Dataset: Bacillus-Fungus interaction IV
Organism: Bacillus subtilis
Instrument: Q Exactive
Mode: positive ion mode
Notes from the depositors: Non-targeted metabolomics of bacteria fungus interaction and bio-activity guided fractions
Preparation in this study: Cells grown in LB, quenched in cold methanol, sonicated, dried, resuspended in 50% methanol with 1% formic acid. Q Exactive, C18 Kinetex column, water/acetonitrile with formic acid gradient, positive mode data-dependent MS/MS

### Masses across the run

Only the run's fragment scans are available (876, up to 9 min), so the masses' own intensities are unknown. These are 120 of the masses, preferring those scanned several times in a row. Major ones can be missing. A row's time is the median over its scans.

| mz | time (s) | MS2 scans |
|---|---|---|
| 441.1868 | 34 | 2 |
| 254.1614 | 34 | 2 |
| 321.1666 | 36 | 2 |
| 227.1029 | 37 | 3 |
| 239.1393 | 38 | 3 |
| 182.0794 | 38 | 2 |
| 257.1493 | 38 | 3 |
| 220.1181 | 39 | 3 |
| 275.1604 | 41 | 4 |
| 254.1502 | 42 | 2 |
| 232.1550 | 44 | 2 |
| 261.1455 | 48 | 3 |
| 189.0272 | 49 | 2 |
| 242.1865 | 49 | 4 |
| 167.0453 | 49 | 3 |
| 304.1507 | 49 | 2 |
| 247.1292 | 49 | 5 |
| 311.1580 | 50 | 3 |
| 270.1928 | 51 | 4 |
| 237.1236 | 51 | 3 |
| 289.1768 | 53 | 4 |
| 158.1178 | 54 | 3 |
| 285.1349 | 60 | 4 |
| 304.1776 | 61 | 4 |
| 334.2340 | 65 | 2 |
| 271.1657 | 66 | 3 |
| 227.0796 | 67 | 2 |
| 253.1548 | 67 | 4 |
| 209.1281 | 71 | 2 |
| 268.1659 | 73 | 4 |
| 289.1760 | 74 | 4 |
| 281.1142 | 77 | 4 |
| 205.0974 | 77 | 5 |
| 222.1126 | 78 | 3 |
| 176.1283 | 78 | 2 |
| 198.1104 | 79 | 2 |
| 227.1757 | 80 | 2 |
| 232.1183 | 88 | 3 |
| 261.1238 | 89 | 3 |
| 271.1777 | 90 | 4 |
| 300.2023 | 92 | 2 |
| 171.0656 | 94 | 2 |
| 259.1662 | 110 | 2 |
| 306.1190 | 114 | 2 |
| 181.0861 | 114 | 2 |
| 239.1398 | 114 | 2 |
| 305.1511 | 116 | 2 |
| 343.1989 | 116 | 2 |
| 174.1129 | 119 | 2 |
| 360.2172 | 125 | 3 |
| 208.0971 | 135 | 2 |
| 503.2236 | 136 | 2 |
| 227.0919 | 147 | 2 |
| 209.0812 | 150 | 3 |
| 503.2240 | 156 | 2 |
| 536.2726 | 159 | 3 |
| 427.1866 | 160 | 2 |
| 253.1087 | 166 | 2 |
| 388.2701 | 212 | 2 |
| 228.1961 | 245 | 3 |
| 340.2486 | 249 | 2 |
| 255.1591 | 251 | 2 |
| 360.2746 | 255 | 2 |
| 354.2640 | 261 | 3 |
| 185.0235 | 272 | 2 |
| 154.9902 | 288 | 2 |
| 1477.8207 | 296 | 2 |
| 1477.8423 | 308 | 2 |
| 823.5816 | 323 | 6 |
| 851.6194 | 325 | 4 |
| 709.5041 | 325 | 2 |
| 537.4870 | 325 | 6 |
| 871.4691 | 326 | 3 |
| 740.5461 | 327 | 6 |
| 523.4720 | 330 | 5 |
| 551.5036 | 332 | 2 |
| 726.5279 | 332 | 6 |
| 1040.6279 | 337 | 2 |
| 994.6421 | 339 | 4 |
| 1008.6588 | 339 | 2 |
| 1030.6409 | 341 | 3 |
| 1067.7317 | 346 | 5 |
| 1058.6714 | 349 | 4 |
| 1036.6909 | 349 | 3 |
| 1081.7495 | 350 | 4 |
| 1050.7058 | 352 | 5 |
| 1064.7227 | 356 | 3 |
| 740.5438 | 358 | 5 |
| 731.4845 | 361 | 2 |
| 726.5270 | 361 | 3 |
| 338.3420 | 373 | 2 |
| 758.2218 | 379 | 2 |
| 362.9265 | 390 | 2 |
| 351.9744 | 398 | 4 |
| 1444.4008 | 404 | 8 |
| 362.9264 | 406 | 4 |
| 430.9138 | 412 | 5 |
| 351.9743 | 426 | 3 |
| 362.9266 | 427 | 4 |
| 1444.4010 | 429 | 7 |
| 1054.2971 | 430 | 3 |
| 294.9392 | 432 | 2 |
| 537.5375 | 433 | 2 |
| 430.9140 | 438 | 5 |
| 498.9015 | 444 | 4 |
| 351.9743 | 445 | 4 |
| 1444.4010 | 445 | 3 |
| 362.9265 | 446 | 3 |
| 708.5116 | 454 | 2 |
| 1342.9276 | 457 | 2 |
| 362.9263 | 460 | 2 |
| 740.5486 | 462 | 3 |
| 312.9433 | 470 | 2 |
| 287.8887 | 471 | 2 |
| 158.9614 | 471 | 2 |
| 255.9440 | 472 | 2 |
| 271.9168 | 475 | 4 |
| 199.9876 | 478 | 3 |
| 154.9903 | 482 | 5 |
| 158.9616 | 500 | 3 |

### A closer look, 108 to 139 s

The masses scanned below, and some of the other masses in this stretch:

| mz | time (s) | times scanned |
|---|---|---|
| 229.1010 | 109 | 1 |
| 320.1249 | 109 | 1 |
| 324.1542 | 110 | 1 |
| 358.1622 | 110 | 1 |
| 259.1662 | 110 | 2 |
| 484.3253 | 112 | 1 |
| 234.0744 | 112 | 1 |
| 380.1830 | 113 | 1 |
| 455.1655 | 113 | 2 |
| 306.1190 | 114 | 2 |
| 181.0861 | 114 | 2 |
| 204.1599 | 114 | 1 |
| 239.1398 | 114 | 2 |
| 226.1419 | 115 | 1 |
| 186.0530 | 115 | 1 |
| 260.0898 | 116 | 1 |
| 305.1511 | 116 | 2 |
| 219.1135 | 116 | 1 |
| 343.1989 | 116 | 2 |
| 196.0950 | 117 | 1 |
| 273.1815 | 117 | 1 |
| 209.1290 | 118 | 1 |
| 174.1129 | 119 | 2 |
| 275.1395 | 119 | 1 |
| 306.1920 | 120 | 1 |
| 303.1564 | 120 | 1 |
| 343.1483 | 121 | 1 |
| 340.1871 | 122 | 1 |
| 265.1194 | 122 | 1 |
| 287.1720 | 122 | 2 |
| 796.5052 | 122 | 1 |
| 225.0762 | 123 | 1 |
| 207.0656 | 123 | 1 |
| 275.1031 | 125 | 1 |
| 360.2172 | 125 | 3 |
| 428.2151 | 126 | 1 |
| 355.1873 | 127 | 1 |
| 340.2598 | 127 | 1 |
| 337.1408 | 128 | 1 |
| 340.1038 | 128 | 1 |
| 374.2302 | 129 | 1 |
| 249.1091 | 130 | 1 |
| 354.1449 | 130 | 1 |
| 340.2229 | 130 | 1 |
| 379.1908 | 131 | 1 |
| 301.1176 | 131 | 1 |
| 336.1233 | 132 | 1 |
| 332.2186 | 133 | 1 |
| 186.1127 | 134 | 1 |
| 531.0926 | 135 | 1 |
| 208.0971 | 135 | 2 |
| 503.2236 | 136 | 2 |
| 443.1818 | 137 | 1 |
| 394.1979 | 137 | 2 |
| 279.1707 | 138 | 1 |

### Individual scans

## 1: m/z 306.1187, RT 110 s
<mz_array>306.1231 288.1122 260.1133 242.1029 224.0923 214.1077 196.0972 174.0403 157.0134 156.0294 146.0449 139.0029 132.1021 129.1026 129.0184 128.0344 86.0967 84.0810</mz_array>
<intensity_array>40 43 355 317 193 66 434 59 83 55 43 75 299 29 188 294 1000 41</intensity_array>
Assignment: Composition C12H20NO8+; not identified further. Class: Carboxylic acids and derivatives.
Annotated peaks: m/z 260.1133 C11H18NO6+ (loss of CH2O2); m/z 242.1029 C11H16NO5+ (loss of CH2O2 + H2O); m/z 224.0923 C11H14NO4+; m/z 214.1077 C10H16NO4+ (loss of C2H4O4); m/z 196.0972 C10H14NO3+ (loss of C2H6O5); m/z 174.0403 C6H8NO5+ (loss of C6H12O3); m/z 157.0134 C6H5O5+ (loss of C6H15NO3); m/z 156.0294 C6H6NO4+ (loss of C6H14O4); m/z 146.0449 C5H8NO4+ (loss of C7H12O4); m/z 132.1021 C6H14NO2+ (loss of C6H6O6); m/z 129.0184 C5H5O4+ (loss of C7H15NO4); m/z 128.0344 C5H6NO3+ (loss of C7H14O5); m/z 86.0967 C5H12N+; m/z 84.0810 C5H10N+

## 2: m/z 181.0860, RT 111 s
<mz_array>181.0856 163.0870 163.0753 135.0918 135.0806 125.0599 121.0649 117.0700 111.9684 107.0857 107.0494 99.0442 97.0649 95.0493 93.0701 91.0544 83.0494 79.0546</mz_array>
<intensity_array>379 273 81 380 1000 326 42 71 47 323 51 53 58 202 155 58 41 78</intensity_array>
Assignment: Composition C10H13O3+; not identified further.
Annotated peaks: m/z 181.0856 C10H13O3+ (precursor); m/z 163.0753 C10H11O2+ (loss of H2O); m/z 135.0806 C9H11O+ (loss of CH2O2); m/z 125.0599 C7H9O2+ (loss of C3H4O); m/z 121.0649 C8H9O+ (loss of C2H4O2); m/z 117.0700 C9H9+ (loss of CH2O2 + H2O); m/z 107.0857 C8H11+ (loss of C2H2O3); m/z 107.0494 C7H7O+ (loss of C3H6O2); m/z 99.0442 C5H7O2+ (loss of C5H6O); m/z 97.0649 C6H9O+ (loss of C4H4O2); m/z 95.0493 C6H7O+ (loss of C4H6O2); m/z 93.0701 C7H9+ (loss of C3H4O3); m/z 91.0544 C7H7+ (loss of C3H6O3); m/z 83.0494 C5H7O+ (loss of C5H6O2); m/z 79.0546 C6H7+ (loss of C4H6O3)

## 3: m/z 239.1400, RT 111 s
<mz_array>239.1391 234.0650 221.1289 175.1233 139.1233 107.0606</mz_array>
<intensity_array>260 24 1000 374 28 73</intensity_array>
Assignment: Ion C12H19N2O3+, likely [M+H]+ of C12H18N2O3; structure open. Class: Carboxylic acids and derivatives.
Annotated peaks: m/z 239.1391 C12H19N2O3+ (precursor); m/z 221.1289 C12H17N2O2+ (loss of H2O); m/z 175.1233 C11H15N2+ (loss of CH2O2 + H2O); m/z 107.0606 C6H7N2+ (loss of C6H12O3)

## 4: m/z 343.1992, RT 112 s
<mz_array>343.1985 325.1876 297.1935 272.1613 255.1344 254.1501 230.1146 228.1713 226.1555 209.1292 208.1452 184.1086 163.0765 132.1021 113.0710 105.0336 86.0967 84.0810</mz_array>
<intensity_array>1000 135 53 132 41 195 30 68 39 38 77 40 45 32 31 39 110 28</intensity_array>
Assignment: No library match. No formula scored well. Losses from the precursor: CH2O2 to 297.1935. By mass alone: 132.1021 C6H14NO2+, 113.0710 C5H9N2O+, 86.0967 C5H12N+, 84.0810 C5H10N+. Possible markers: 86.0967 (leucine or isoleucine immonium).

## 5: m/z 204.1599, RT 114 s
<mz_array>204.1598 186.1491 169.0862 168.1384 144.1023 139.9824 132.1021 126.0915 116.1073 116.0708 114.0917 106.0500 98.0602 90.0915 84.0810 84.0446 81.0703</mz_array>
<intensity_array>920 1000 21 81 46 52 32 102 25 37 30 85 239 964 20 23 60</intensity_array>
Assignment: Ion C10H22NO3+, likely [M+H]+ of C10H21NO3; structure open.
Annotated peaks: m/z 204.1598 C10H22NO3+ (precursor); m/z 186.1491 C10H20NO2+ (loss of H2O); m/z 168.1384 C10H18NO+ (loss of 2 H2O); m/z 144.1023 C7H14NO2+ (loss of C3H8O); m/z 126.0915 C7H12NO+; m/z 106.0500 C3H8NO3+ (loss of C7H14); m/z 98.0602 C5H8NO+; m/z 90.0915 C4H12NO+ (loss of C6H10O2); m/z 81.0703 C6H9+
Structure candidates for C10H21NO3 [M+H]+, most likely first: 6% 6-hydroxy-N-(4-hydroxybutyl)hexanamide, O=C(CCCCCO)NCCCCO; 5% CCCC(O)CC(=O)NCCCCO (in silico); 89% something else

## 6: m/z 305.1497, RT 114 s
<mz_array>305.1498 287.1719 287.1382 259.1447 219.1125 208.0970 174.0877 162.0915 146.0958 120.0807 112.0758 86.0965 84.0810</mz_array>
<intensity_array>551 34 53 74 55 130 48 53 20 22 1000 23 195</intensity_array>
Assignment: Ion C16H21N2O4+, likely [M+H]+ of C16H20N2O4; structure open. Class: Carboxylic acids and derivatives.
Annotated peaks: m/z 305.1498 C16H21N2O4+ (precursor); m/z 287.1382 C16H19N2O3+ (loss of H2O); m/z 259.1447 C15H19N2O2+ (loss of CH2O2); m/z 219.1125 C12H15N2O2+ (loss of C4H6O2); m/z 208.0970 C11H14NO3+ (loss of C5H7NO); m/z 162.0915 C10H12NO+ (loss of C6H9NO3); m/z 112.0758 C6H10NO+ (loss of C10H11NO3); m/z 84.0810 C5H10N+
Structure candidates for C16H20N2O4 [M+H]+, most likely first: 22% CC(=O)N1CCCC1C(=O)NC(Cc1ccccc1)C(=O)O; 4% CC(=O)NC(Cc1ccccc1)C(=O)N1CCCC1C(=O)O; 74% something else

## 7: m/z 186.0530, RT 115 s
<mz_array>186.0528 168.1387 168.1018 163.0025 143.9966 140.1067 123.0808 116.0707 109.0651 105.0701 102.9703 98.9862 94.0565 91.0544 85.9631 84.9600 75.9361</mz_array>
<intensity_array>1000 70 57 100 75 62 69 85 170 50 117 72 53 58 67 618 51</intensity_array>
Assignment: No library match. No formula scored well. By mass alone: 109.0651 C7H9O+, 105.0701 C8H9+, 91.0544 C7H7+.

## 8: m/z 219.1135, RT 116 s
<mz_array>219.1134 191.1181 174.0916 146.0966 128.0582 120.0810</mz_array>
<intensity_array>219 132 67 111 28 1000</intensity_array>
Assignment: Composition C12H15N2O2+; not identified further. Class: Carboxylic acids and derivatives.
Annotated peaks: m/z 219.1134 C12H15N2O2+ (precursor); m/z 191.1181 C11H15N2O+ (loss of CO); m/z 174.0916 C11H12NO+ (loss of CH3NO); m/z 146.0966 C10H12N+ (loss of C2H3NO2); m/z 120.0810 C8H10N+ (loss of C4H5NO2)
Structure candidates for C12H14N2O2 [M+H]+, most likely first: 46% Cyclo(L-Phe-Ala), CC1NC(=O)C(Cc2ccccc2)NC1=O; 54% something else

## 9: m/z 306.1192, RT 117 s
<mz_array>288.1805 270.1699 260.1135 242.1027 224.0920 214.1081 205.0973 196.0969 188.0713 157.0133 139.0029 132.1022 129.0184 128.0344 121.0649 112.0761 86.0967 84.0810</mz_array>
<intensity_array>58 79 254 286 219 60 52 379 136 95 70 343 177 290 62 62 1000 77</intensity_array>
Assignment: Ion C12H20NO8+, likely [M+H]+ of C12H19NO8; structure open.
Annotated peaks: m/z 260.1135 C11H18NO6+ (loss of CH2O2); m/z 242.1027 C11H16NO5+ (loss of CH2O2 + H2O); m/z 224.0920 C11H14NO4+; m/z 214.1081 C10H16NO4+ (loss of C2H4O4); m/z 196.0969 C10H14NO3+ (loss of C2H6O5); m/z 188.0713 C11H10NO2+; m/z 157.0133 C6H5O5+ (loss of C6H15NO3); m/z 132.1022 C6H14NO2+ (loss of C6H6O6); m/z 129.0184 C5H5O4+ (loss of C7H15NO4); m/z 128.0344 C5H6NO3+ (loss of C7H14O5); m/z 121.0649 C8H9O+ (loss of C4H11NO7); m/z 112.0761 C6H10NO+ (loss of C6H10O7); m/z 86.0967 C5H12N+; m/z 84.0810 C5H10N+
Structure candidates for C12H19NO8 [M+H]+, most likely first: 9% CCC(C)C(NC(=O)CC(O)(CC(=O)O)C(=O)O)C(=O)O (in silico); 6% CCC(C)C(NC(=O)C(O)(CC(=O)O)CC(=O)O)C(=O)O (in silico); 85% something else

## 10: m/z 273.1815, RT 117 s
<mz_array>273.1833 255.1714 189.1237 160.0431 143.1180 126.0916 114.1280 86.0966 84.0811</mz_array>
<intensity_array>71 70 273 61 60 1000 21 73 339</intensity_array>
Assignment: Ion C13H25N2O4+, likely [M+H]+ of C13H24N2O4; structure open. Class: Carboxylic acids and derivatives.
Annotated peaks: m/z 273.1833 C13H25N2O4+ (precursor); m/z 255.1714 C13H23N2O3+ (loss of H2O); m/z 189.1237 C8H17N2O3+ (loss of C5H8O); m/z 143.1180 C7H15N2O+ (loss of C6H10O3); m/z 126.0916 C7H12NO+ (loss of C6H13NO3); m/z 86.0966 C5H12N+ (loss of C8H13NO4); m/z 84.0811 C5H10N+ (loss of C8H15NO4)
Structure candidates for C13H24N2O4 [M+H]+, most likely first: 15% CCCCC(=O)NC(CCCCNC(C)=O)C(=O)O (in silico); 10% 2-acetamido-6-(pentanoylamino)hexanoic acid, CCCCC(=O)NCCCCC(NC(C)=O)C(=O)O; 3% CC(=O)NCCCCC(NC(=O)CC(C)C)C(=O)O (in silico); 72% something else

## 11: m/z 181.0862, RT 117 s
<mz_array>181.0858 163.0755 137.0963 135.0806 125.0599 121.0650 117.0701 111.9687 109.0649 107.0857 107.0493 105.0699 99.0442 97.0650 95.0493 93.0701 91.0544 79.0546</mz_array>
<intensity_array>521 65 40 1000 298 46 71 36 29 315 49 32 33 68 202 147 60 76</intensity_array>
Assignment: Composition C10H13O3+; not identified further. May be an in-source fragment.
Annotated peaks: m/z 181.0858 C10H13O3+ (precursor); m/z 163.0755 C10H11O2+ (loss of H2O); m/z 137.0963 C9H13O+ (loss of CO2); m/z 135.0806 C9H11O+ (loss of CH2O2); m/z 125.0599 C7H9O2+ (loss of C3H4O); m/z 121.0650 C8H9O+ (loss of C2H4O2); m/z 117.0701 C9H9+ (loss of CH2O2 + H2O); m/z 107.0857 C8H11+ (loss of C2H2O3); m/z 107.0493 C7H7O+ (loss of C3H6O2); m/z 97.0650 C6H9O+ (loss of C4H4O2); m/z 95.0493 C6H7O+ (loss of C4H6O2); m/z 93.0701 C7H9+ (loss of C3H4O3); m/z 91.0544 C7H7+ (loss of C3H6O3); m/z 79.0546 C6H7+ (loss of C4H6O3)

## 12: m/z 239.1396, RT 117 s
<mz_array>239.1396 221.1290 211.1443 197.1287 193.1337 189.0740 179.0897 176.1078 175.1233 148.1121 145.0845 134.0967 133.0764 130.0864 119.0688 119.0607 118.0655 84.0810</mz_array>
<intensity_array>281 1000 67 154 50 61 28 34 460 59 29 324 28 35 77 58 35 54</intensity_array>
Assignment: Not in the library, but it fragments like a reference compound (CC(NCC(O)c1ccccc1)C(=O)O) offset by +29.0265 = +CH3N. Ion C12H19N2O3+, neutral C12H18N2O3. The link is tentative.
Annotated peaks: m/z 239.1396 C12H19N2O3+ (precursor); m/z 221.1290 C12H17N2O2+ (loss of H2O); m/z 193.1337 C11H17N2O+ (loss of CH2O2); m/z 175.1233 C11H15N2+ (loss of CH2O2 + H2O); m/z 134.0967 C9H12N+ (loss of C3H7NO3); m/z 118.0655 C8H8N+ (loss of C4H11NO3)

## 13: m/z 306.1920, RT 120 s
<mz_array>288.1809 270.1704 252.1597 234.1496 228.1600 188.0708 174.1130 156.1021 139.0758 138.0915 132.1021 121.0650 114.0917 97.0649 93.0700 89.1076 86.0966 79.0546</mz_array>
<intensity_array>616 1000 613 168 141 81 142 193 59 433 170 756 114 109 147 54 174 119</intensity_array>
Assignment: Ion C14H28NO6+, likely [M+H]+ of C14H27NO6; structure open.
Annotated peaks: m/z 288.1809 C14H26NO5+ (loss of H2O); m/z 270.1704 C14H24NO4+ (loss of 2 H2O); m/z 252.1597 C14H22NO3+ (loss of 3 H2O); m/z 234.1496 C14H20NO2+; m/z 228.1600 C12H22NO3+ (loss of C2H6O3); m/z 174.1130 C8H16NO3+ (loss of C6H12O3); m/z 156.1021 C8H14NO2+ (loss of C6H14O4); m/z 139.0758 C8H11O2+; m/z 138.0915 C8H12NO+; m/z 132.1021 C6H14NO2+ (loss of C8H14O4); m/z 121.0650 C8H9O+; m/z 114.0917 C6H12NO+ (loss of C8H16O5); m/z 97.0649 C6H9O+; m/z 93.0700 C7H9+; m/z 86.0966 C5H12N+; m/z 79.0546 C6H7+

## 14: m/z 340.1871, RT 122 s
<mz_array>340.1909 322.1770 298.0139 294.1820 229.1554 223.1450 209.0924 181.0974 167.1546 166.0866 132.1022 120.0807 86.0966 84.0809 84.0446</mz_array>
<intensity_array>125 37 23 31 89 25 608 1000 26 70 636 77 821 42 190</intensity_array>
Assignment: Ion C16H26N3O5+, likely [M+H]+ of C16H25N3O5; structure open.
Annotated peaks: m/z 340.1909 C16H26N3O5+ (precursor); m/z 229.1554 C11H21N2O3+ (loss of C5H5NO2); m/z 209.0924 C10H13N2O3+ (loss of C6H13NO2); m/z 181.0974 C9H13N2O2+ (loss of C7H13NO3); m/z 166.0866 C9H12NO2+ (loss of C7H14N2O3); m/z 132.1022 C6H14NO2+; m/z 120.0807 C8H10N+; m/z 86.0966 C5H12N+; m/z 84.0809 C5H10N+; m/z 84.0446 C4H6NO+
Structure candidates for C16H25N3O5 [M+H]+, most likely first: 8% CC(C)CC(NC(=O)C1CCCN1C(=O)C1CCC(=O)N1)C(=O)O (in silico); 6% CCC(C)C(NC(=O)C1CCCN1C(=O)C1CCC(=O)N1)C(=O)O (in silico); 86% something else

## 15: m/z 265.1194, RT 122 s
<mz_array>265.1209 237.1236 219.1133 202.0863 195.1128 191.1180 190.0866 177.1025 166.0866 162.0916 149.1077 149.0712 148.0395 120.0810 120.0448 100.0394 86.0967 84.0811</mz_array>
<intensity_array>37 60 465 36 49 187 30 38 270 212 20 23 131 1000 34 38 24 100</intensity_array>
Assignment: Ion C13H17N2O4+, likely [M+H]+ of C13H16N2O4; structure open.
Annotated peaks: m/z 265.1209 C13H17N2O4+ (precursor); m/z 237.1236 C12H17N2O3+ (loss of CO); m/z 219.1133 C12H15N2O2+ (loss of CH2O2); m/z 195.1128 C10H15N2O2+ (loss of C3H2O2); m/z 191.1180 C11H15N2O+ (loss of C2H2O3); m/z 166.0866 C9H12NO2+ (loss of C4H5NO2); m/z 162.0916 C10H12NO+ (loss of C3H5NO3); m/z 148.0395 C8H6NO2+ (loss of C5H11NO2); m/z 120.0810 C8H10N+ (loss of C5H7NO4); m/z 84.0811 C5H10N+ (loss of C8H7NO4)
Structure candidates for C13H16N2O4 [M+H]+, most likely first: 18% 2-[(2-acetamidoacetyl)amino]-3-phenylpropanoic acid, CC(=O)NCC(=O)NC(Cc1ccccc1)C(=O)O; 82% something else

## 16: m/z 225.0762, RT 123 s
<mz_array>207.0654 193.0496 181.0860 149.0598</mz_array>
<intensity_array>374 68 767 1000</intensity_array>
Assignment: Ion C11H13O5+, likely [M+H]+ of C11H12O5; structure open.
Annotated peaks: m/z 207.0654 C11H11O4+ (loss of H2O); m/z 193.0496 C10H9O4+ (loss of CH4O); m/z 181.0860 C10H13O3+ (loss of CO2); m/z 149.0598 C9H9O2+ (loss of C2H4O3)

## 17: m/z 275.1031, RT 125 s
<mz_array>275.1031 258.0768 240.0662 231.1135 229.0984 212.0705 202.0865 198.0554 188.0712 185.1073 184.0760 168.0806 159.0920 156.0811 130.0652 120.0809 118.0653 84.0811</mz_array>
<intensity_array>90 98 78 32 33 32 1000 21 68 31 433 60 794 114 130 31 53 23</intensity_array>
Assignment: Ion C14H15N2O4+; neutral C14H14N2O4, RDBE 9; structure open.
Annotated peaks: m/z 275.1031 C14H15N2O4+ (precursor); m/z 258.0768 C14H12NO4+ (loss of NH3); m/z 240.0662 C14H10NO3+ (loss of H2O + NH3); m/z 202.0865 C12H12NO2+ (loss of C2H3NO2); m/z 188.0712 C11H10NO2+ (loss of C3H5NO2); m/z 184.0760 C12H10NO+ (loss of C2H5NO3); m/z 168.0806 C12H10N+ (loss of C2H5NO4); m/z 159.0920 C10H11N2+ (loss of C4H4O4); m/z 156.0811 C11H10N+ (loss of C3H5NO4); m/z 130.0652 C9H8N+ (loss of C5H7NO4); m/z 118.0653 C8H8N+ (loss of C6H7NO4)

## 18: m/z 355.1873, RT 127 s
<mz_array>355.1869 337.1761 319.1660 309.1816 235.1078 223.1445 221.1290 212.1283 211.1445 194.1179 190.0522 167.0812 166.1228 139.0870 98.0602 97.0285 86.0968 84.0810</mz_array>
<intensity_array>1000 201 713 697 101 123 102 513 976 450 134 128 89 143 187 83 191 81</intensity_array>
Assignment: Ion C17H27N2O6+, likely [M+H]+ of C17H26N2O6; structure open.
Annotated peaks: m/z 355.1869 C17H27N2O6+ (precursor); m/z 337.1761 C17H25N2O5+ (loss of H2O); m/z 319.1660 C17H23N2O4+ (loss of 2 H2O); m/z 309.1816 C16H25N2O4+ (loss of CH2O2); m/z 235.1078 C12H15N2O3+ (loss of C5H12O3); m/z 223.1445 C12H19N2O2+ (loss of C5H8O4); m/z 221.1290 C12H17N2O2+ (loss of C5H10O4); m/z 212.1283 C11H18NO3+ (loss of C6H9NO3); m/z 211.1445 C11H19N2O2+ (loss of C6H8O4); m/z 194.1179 C11H16NO2+ (loss of C6H11NO4); m/z 167.0812 C8H11N2O2+ (loss of C9H16O4); m/z 166.1228 C10H16NO+ (loss of C7H11NO5); m/z 139.0870 C7H11N2O+; m/z 98.0602 C5H8NO+; m/z 97.0285 C5H5O2+; m/z 86.0968 C5H12N+; m/z 84.0810 C5H10N+
Structure candidates for C17H26N2O6 [M+H]+, most likely first: 27% CC(C)CC1C(=O)N2CCCC2C2(O)OC(C(=O)O)(C(C)C)C(=O)N12; 73% something else

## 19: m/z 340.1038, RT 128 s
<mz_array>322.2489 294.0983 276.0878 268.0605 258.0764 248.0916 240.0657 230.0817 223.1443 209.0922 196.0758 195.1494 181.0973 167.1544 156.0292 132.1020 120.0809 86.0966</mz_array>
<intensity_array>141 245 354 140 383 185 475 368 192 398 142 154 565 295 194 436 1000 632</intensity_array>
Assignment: Ion C15H18NO8+, likely [M+H]+ of C15H17NO8; structure open. Class: Carboxylic acids and derivatives.
Annotated peaks: m/z 294.0983 C14H16NO6+ (loss of CH2O2); m/z 276.0878 C14H14NO5+ (loss of CH2O2 + H2O); m/z 268.0605 C15H10NO4+; m/z 258.0764 C14H12NO4+; m/z 248.0916 C13H14NO4+ (loss of C2H4O4); m/z 240.0657 C14H10NO3+; m/z 230.0817 C13H12NO3+ (loss of C2H6O5); m/z 196.0758 C13H10NO+; m/z 156.0292 C6H6NO4+ (loss of C9H12O4); m/z 120.0809 C8H10N+; m/z 86.0966 C5H12N+
Structure candidates for C15H17NO8 [M+H]+, most likely first: 20% O=C(O)CC(O)(CC(=O)O)C(=O)NC(Cc1ccccc1)C(=O)O; 17% O=C(O)CC(O)(CC(=O)NC(Cc1ccccc1)C(=O)O)C(=O)O; 63% something else

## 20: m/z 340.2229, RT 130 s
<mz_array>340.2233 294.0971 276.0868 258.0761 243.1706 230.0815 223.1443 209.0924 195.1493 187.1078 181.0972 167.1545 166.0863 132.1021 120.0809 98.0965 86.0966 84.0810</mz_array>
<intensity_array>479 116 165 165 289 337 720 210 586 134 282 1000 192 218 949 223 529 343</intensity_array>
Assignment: Ion C17H30N3O4+, likely [M+H]+ of C17H29N3O4; structure open.
Annotated peaks: m/z 340.2233 C17H30N3O4+ (precursor); m/z 243.1706 C12H23N2O3+ (loss of C5H7NO); m/z 223.1443 C12H19N2O2+ (loss of C5H11NO2); m/z 209.0924 C10H13N2O3+ (loss of C7H17NO); m/z 195.1493 C11H19N2O+ (loss of C6H11NO3); m/z 187.1078 C8H15N2O3+ (loss of C9H15NO); m/z 181.0972 C9H13N2O2+ (loss of C8H17NO2); m/z 167.1545 C10H19N2+ (loss of C7H11NO4); m/z 166.0863 C9H12NO2+ (loss of C8H18N2O2); m/z 132.1021 C6H14NO2+; m/z 120.0809 C8H10N+; m/z 98.0965 C6H12N+; m/z 86.0966 C5H12N+; m/z 84.0810 C5H10N+

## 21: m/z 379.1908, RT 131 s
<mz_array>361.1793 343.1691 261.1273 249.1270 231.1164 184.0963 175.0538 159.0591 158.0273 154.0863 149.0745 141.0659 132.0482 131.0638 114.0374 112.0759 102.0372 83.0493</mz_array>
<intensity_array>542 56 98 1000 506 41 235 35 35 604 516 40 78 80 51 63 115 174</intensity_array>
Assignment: Ion C16H31N2O6S+, likely [M+H]+ of C16H30N2O6S; structure open.
Annotated peaks: m/z 361.1793 C16H29N2O5S+ (loss of H2O); m/z 343.1691 C16H27N2O4S+ (loss of 2 H2O); m/z 261.1273 C11H21N2O3S+ (loss of C5H10O3); m/z 249.1270 C10H21N2O3S+ (loss of C6H10O3); m/z 231.1164 C10H19N2O2S+ (loss of C6H12O4); m/z 184.0963 C9H14NO3+ (loss of C7H17NO3S); m/z 154.0863 C8H12NO2+; m/z 149.0745 C5H13N2OS+; m/z 141.0659 C6H9N2O2+; m/z 132.0482 C5H10NOS+; m/z 131.0638 C5H11N2S+; m/z 114.0374 C5H8NS+; m/z 112.0759 C6H10NO+; m/z 102.0372 C4H8NS+; m/z 83.0493 C5H7O+

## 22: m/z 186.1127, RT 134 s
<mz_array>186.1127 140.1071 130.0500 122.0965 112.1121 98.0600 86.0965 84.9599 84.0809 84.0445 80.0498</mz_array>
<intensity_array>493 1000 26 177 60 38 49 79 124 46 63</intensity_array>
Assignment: Ion C9H16NO3+, likely [M+H]+ of C9H15NO3; structure open.
Annotated peaks: m/z 186.1127 C9H16NO3+ (precursor); m/z 140.1071 C8H14NO+ (loss of CH2O2); m/z 122.0965 C8H12N+ (loss of CH2O2 + H2O); m/z 112.1121 C7H14N+ (loss of C2H2O3); m/z 86.0965 C5H12N+ (loss of C4H4O3); m/z 84.0809 C5H10N+ (loss of C4H6O3); m/z 84.0445 C4H6NO+ (loss of C5H10O2); m/z 80.0498 C5H6N+ (loss of C4H10O3)

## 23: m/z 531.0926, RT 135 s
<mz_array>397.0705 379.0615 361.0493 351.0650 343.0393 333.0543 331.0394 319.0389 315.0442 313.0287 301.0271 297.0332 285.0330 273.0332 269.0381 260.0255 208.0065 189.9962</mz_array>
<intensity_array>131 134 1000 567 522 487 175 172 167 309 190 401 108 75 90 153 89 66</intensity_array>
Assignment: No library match. Formula candidates: C20H23N2O13S+, score 0.39.

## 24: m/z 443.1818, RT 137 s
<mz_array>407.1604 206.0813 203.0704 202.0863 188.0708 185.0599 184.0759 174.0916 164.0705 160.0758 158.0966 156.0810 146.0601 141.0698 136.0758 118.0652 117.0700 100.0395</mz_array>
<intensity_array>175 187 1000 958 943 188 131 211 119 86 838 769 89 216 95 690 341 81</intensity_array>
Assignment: Ion C23H27N2O7+, likely [M+H]+ of C23H26N2O7; structure open.
Annotated peaks: m/z 407.1604 C23H23N2O5+ (loss of 2 H2O); m/z 206.0813 C11H12NO3+; m/z 203.0704 C12H11O3+; m/z 202.0863 C12H12NO2+; m/z 188.0708 C11H10NO2+; m/z 185.0599 C12H9O2+; m/z 184.0759 C12H10NO+; m/z 174.0916 C11H12NO+; m/z 164.0705 C9H10NO2+; m/z 160.0758 C10H10NO+; m/z 158.0966 C11H12N+; m/z 156.0810 C11H10N+; m/z 146.0601 C9H8NO+; m/z 141.0698 C11H9+; m/z 136.0758 C8H10NO+; m/z 118.0652 C8H8N+; m/z 117.0700 C9H9+; m/z 100.0395 C4H6NO2+

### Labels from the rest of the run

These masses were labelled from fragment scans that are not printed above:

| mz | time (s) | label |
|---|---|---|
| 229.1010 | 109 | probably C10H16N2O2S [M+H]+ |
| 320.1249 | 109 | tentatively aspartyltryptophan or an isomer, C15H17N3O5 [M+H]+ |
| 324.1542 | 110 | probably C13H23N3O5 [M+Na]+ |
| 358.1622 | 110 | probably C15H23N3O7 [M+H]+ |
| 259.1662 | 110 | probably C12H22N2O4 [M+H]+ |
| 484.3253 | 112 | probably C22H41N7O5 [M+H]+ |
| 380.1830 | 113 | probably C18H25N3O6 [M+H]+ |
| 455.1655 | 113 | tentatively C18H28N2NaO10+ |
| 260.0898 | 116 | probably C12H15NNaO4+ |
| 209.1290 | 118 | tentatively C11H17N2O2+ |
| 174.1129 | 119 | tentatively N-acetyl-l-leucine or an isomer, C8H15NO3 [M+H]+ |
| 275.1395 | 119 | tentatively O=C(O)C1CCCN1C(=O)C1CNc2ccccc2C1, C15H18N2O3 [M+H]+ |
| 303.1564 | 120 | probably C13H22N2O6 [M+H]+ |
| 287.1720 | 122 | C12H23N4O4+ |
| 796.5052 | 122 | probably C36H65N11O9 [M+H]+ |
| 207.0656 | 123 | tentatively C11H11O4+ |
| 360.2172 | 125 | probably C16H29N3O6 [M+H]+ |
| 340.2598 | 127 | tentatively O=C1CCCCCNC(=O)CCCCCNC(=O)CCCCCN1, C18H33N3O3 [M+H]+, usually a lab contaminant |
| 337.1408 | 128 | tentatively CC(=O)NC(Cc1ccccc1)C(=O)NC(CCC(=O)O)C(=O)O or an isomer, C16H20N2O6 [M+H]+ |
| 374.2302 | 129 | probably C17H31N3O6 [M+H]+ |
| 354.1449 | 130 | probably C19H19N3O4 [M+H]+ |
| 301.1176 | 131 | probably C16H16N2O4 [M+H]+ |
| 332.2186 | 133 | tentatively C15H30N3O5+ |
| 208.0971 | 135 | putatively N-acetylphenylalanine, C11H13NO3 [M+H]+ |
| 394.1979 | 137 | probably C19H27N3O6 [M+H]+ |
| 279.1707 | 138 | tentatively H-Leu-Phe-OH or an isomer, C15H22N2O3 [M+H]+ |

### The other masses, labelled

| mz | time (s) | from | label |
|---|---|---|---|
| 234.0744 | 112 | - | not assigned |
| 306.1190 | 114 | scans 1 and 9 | probably C12H19NO8 [M+H]+ |
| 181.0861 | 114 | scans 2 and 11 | C10H13O3+ |
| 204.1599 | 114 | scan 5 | probably C10H21NO3 [M+H]+ |
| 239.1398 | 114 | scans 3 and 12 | probably C12H18N2O3 [M+H]+ |
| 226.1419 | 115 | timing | probably [M+Na]+ of the molecule that gives 204.1599 (C10H21NO3) |
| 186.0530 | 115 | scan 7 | not assigned |
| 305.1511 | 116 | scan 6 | probably C16H20N2O4 [M+H]+ |
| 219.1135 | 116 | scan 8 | C12H15N2O2+ |
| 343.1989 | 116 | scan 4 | not assigned |
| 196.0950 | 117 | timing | probably [M+Na]+ of the molecule that gives 174.1129 (tentatively N-acetyl-l-leucine or an isomer) |
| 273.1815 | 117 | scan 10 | probably C13H24N2O4 [M+H]+ |
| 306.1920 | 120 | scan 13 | probably C14H27NO6 [M+H]+ |
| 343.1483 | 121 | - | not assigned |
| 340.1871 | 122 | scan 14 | probably C16H25N3O5 [M+H]+ |
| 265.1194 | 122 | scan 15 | probably C13H16N2O4 [M+H]+ |
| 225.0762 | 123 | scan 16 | probably C11H12O5 [M+H]+ |
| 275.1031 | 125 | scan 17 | C14H15N2O4+ |
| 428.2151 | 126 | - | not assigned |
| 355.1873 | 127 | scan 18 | probably C17H26N2O6 [M+H]+ |
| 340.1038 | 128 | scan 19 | probably C15H17NO8 [M+H]+ |
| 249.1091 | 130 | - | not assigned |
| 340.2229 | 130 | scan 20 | probably C17H29N3O4 [M+H]+ |
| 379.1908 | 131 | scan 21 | probably C16H30N2O6S [M+H]+ |
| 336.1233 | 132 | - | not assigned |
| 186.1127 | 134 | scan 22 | probably C9H15NO3 [M+H]+ |
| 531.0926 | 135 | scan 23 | not assigned |
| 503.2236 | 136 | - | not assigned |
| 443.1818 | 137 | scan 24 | probably C23H26N2O7 [M+H]+ |

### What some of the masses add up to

- At 114 s, 2 masses probably come from one molecule, C10H21NO3: 204.1599 [M+H]+ and 226.1419 [M+Na]+.
- At 119 s, 2 masses probably come from one molecule, tentatively N-acetyl-l-leucine or an isomer (C8H15NO3): 174.1129 [M+H]+ and 196.0950 [M+Na]+.